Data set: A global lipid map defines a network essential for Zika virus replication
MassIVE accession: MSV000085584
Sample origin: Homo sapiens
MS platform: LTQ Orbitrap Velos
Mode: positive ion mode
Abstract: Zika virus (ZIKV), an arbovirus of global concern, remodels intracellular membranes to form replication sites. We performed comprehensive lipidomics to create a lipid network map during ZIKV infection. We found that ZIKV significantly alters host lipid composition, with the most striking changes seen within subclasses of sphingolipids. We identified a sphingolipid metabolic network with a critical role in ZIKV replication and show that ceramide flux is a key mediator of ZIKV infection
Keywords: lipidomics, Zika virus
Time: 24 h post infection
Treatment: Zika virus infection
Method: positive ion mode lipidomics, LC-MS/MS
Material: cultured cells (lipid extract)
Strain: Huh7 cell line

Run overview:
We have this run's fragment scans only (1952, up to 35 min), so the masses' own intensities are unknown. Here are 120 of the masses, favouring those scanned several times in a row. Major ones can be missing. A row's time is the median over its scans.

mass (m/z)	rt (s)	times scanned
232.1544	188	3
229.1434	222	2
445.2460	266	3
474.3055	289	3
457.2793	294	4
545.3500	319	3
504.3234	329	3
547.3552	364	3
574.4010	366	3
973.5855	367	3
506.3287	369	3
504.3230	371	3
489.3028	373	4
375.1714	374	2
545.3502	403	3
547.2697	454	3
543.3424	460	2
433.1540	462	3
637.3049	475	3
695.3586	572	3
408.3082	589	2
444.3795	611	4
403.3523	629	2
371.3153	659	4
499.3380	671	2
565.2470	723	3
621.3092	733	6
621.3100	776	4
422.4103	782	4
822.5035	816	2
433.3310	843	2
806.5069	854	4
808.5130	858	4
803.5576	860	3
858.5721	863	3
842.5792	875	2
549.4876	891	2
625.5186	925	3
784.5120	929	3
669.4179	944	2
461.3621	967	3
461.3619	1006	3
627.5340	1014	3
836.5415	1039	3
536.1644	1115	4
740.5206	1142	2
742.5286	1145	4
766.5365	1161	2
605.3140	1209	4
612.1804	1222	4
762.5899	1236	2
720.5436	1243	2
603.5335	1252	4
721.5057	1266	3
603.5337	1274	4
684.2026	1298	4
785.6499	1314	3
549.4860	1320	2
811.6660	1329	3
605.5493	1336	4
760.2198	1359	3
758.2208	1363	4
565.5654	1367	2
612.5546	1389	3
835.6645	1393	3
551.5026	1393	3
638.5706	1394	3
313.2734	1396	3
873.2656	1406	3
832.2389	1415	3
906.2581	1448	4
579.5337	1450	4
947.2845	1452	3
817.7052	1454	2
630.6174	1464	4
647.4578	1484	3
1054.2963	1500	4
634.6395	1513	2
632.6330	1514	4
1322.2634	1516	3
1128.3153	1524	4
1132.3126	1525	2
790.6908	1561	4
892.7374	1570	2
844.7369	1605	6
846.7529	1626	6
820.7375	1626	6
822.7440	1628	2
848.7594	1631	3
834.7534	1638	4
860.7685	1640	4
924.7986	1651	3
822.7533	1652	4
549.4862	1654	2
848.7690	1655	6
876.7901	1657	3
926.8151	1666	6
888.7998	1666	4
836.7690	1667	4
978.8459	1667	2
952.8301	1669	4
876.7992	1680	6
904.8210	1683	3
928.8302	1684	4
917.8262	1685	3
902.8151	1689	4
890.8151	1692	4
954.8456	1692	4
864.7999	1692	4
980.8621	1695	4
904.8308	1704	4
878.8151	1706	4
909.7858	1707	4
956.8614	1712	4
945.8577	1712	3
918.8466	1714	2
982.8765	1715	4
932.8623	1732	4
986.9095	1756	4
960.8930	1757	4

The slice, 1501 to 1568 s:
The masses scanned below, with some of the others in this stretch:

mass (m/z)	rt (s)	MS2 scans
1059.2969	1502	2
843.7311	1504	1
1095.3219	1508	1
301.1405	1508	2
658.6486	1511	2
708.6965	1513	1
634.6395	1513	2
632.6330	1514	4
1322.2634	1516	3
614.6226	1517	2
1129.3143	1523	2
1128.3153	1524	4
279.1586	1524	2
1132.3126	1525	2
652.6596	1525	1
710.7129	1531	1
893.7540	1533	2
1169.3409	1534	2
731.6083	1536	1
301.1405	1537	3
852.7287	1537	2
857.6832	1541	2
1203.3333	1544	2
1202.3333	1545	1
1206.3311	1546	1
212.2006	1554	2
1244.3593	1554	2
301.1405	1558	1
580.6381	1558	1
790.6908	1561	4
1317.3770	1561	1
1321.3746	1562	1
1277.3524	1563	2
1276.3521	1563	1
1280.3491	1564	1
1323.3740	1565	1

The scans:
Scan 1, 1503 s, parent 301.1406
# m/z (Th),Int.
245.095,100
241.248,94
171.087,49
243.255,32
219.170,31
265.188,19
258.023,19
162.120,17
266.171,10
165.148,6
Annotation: Ion formula probably C16H22NaO4+. A better scan would help confirm this.

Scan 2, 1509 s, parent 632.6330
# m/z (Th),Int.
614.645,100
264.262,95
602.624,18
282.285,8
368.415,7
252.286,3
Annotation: Ion formula probably C42H82NO2+. A better scan would help confirm this. Much of the strong signal is not assigned to this ion.

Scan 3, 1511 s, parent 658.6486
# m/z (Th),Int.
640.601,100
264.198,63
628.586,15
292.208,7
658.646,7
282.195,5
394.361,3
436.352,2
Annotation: Ion formula C44H84NO2+; adduct and structure open. A better scan would help confirm this. Much of the strong signal is not assigned to this ion.

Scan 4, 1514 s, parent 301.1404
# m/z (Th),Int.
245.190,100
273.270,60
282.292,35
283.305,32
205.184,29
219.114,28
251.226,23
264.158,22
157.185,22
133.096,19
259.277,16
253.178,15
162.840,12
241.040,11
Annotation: Ion formula probably C16H22NaO4+. A better scan would help confirm this.

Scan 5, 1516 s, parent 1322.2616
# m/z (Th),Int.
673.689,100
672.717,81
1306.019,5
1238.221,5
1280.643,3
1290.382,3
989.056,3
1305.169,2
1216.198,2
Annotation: Ion formula probably C84H166N2NaO6+. Another ion of the same compound would help confirm this. Much of the strong signal is not assigned to this ion.

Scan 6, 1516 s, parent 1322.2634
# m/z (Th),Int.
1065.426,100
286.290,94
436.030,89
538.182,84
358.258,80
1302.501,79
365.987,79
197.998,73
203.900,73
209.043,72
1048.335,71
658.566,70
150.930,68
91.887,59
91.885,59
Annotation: Ion formula probably C84H166N2NaO6+. Another ion of the same compound would help confirm this.

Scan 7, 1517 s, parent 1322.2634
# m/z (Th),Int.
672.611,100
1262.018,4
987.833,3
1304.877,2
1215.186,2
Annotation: Ion formula probably C84H166N2NaO6+. Another ion of the same compound would help confirm this. Much of the strong signal is not assigned to this ion.

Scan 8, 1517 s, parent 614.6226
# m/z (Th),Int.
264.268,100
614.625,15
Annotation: A weak lead: Cer 42:1;O2, C42H83NO3, [M+H-2H2O]+. Confidence 0.59.
Peak formulas, by exact mass:
- m/z 614.625 precursor
- m/z 264.268 C18H34N+

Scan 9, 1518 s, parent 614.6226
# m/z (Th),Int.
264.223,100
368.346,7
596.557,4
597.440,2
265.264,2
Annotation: Ion formula C42H80NO+; adduct and structure open. A better scan would help confirm this. Much of the strong signal is not assigned to this ion.

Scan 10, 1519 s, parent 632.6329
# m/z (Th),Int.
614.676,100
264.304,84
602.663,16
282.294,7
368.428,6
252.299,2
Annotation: Reads as inorganic or metal-containing ion. Confidence 0.80.

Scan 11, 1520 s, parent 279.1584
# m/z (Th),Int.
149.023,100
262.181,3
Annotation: Ion C16H23O4+, likely [M+H]+ of C16H22O4; structure open. Confidence 0.82. Likely class: Benzene and substituted derivatives.
Peak formulas, by exact mass:
- m/z 149.023 C8H5O3+
Candidates for C16H22O4 [M+H]+, with the chance of each:
- Dibutyl phthalate, CCCCOC(=O)c1ccccc1C(=O)OCCCC 0.29
- Diisobutyl phthalate, CC(C)COC(=O)c1ccccc1C(=O)OCC(C)C 0.08
- Octyl hydrogen phthalate, CCCCCCCCOC(=O)c1ccccc1C(=O)O 0.06
- something else 0.57

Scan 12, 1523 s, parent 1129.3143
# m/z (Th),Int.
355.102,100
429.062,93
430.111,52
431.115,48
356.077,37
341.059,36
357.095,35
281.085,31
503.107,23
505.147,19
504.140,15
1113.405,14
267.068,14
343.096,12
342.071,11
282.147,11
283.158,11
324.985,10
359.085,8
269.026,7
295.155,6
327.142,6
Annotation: Reads as siloxane background ion. A better scan would help confirm this. Confidence 0.93.

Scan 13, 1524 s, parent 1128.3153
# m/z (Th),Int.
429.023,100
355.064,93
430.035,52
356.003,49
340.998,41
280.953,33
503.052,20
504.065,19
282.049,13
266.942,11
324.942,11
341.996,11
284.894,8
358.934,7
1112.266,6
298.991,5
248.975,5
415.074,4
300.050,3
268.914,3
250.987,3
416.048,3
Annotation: Reads as siloxane background ion. A better scan would help confirm this. Confidence 0.93.

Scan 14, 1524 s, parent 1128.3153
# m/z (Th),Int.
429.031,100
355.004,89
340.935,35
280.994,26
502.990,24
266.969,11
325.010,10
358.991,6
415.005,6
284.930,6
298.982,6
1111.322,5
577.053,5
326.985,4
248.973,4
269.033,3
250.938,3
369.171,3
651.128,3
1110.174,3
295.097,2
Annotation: Reads as siloxane background ion. A better scan would help confirm this. Confidence 0.93.

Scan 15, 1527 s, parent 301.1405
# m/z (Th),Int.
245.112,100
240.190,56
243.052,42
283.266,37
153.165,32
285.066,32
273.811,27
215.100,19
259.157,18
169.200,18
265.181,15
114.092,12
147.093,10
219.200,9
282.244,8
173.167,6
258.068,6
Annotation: Ion formula probably C16H22NaO4+. A better scan would help confirm this.

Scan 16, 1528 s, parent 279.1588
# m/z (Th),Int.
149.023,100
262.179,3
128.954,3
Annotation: Ion C16H23O4+, likely [M+H]+ of C16H22O4; structure open. Confidence 0.98. Likely class: Benzene and substituted derivatives.
Peak formulas, by exact mass:
- m/z 149.023 C8H5O3+

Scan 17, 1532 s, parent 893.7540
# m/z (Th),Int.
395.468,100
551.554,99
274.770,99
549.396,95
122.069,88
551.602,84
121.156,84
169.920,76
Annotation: Ion formula C53H101N2O8+; adduct and structure open. Another ion of the same compound would help confirm this.

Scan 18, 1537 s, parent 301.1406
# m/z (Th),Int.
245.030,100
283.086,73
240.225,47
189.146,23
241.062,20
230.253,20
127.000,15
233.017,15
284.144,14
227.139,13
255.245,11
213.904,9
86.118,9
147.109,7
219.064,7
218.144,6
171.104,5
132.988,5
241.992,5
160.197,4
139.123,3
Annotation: Ion formula probably C16H22NaO4+. A better scan would help confirm this.

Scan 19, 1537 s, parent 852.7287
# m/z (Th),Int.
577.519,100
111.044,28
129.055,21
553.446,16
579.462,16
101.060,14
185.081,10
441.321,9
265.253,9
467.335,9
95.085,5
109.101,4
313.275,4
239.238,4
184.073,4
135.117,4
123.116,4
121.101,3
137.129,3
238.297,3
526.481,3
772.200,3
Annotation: Ion formula probably C51H98NO8+.
Peak formulas, by exact mass:
- m/z 579.462 C35H63O6+
- m/z 577.519 C37H69O4+
- m/z 553.446 C33H61O6+
- m/z 467.335 C27H47O6+
- m/z 441.321 C25H45O6+
- m/z 313.275 C19H37O3+
- m/z 265.253 C18H33O+
- m/z 185.081 C9H13O4+
- m/z 135.117 C10H15+
- m/z 129.055 C6H9O3+
- m/z 111.044 C6H7O2+
- m/z 109.101 C8H13+
- m/z 101.060 C5H9O2+
- m/z 95.085 C7H11+

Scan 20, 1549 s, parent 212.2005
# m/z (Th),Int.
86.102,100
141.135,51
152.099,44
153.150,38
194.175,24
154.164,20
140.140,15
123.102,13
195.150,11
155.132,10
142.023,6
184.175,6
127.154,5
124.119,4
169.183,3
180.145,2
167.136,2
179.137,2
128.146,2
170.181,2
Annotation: Ion formula probably C13H26NO+. A better scan would help confirm this. Much of the strong signal is not assigned to this ion.

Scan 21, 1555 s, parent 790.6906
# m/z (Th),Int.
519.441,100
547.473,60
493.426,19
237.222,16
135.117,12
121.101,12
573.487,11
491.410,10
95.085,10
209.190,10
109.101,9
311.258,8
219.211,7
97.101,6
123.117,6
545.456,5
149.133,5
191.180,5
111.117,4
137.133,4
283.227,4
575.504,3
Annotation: triacylglycerol; TG 46:3; C49H88O6; [M+NH4]+. Only the total of carbons and double bonds is known.
Peak formulas, by exact mass:
- m/z 573.487 C37H65O4+
- m/z 547.473 C35H63O4+
- m/z 545.456 C35H61O4+
- m/z 519.441 C33H59O4+
- m/z 493.426 C31H57O4+
- m/z 491.410 C31H55O4+
- m/z 311.258 C19H35O3+
- m/z 237.222 C16H29O+
- m/z 219.211 C16H27+
- m/z 209.190 C14H25O+
- m/z 191.180 C14H23+
- m/z 149.133 C11H17+
- m/z 135.117 C10H15+
- m/z 123.117 C9H15+
- m/z 121.101 C9H13+
- m/z 109.101 C8H13+
- m/z 97.101 C7H13+
- m/z 95.085 C7H11+

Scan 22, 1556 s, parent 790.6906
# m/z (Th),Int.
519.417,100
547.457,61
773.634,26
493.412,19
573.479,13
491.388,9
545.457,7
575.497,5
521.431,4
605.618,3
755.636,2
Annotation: Ion formula C49H92NO6+; adduct and structure open. A better scan would help confirm this. Much of the strong signal is not assigned to this ion.

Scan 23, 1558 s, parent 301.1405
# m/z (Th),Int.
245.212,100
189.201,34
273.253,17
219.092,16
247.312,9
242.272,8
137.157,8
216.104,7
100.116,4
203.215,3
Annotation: Ion formula probably C16H22NaO4+. A better scan would help confirm this.

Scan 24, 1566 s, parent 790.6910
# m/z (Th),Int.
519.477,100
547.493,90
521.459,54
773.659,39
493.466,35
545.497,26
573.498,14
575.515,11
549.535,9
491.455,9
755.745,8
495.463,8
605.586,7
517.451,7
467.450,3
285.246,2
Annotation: Ion C49H92NO6+, likely [M+NH4]+ of C49H88O6; structure open. Confidence 0.80.
Peak formulas, by exact mass:
- m/z 605.586 C40H77O3+
- m/z 547.493 C32H67O6+
- m/z 519.477 C34H63O3+

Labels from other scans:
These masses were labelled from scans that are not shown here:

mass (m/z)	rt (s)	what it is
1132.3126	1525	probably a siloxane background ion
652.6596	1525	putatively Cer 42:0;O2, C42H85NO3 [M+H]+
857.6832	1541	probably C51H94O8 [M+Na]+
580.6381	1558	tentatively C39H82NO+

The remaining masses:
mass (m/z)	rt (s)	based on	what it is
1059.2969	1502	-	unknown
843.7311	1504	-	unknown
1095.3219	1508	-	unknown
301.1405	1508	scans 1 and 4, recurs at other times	tentatively C16H22NaO4+ (perhaps background, or a peak's tail)
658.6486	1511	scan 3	probably C44H84NO2+ (the spectrum may be mixed)
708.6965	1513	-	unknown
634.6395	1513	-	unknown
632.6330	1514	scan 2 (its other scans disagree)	tentatively C42H82NO2+ (the spectrum may be mixed)
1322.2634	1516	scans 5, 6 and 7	tentatively C84H166N2NaO6+ (the spectrum may be mixed)
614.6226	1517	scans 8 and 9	tentatively Cer 42:1;O2, C42H83NO3 [M+H-2H2O]+
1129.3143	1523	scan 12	probably a siloxane background ion
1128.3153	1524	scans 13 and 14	probably a siloxane background ion
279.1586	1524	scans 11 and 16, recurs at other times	probably C16H22O4 [M+H]+ (perhaps background, or a peak's tail)
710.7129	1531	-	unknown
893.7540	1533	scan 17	probably C53H101N2O8+
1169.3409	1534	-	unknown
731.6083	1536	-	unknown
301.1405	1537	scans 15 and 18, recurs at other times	tentatively C16H22NaO4+ (perhaps background, or a peak's tail)
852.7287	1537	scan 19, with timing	probably [M+NH4]+ of the molecule that gives 857.6832 (C51H94O8)
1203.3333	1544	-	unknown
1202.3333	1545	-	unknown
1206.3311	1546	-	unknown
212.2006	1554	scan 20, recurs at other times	tentatively C13H26NO+ (the spectrum may be mixed) (perhaps background, or a peak's tail)
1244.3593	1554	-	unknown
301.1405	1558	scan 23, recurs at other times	tentatively C16H22NaO4+ (perhaps background, or a peak's tail)
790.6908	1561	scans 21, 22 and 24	TG 46:3, C49H88O6 [M+NH4]+
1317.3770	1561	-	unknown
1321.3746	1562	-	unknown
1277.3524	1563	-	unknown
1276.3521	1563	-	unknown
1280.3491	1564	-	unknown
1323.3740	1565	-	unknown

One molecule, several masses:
- At 1541 s, 2 masses probably come from one molecule, C51H94O8: 857.6832 [M+Na]+ and 852.7287 [M+NH4]+.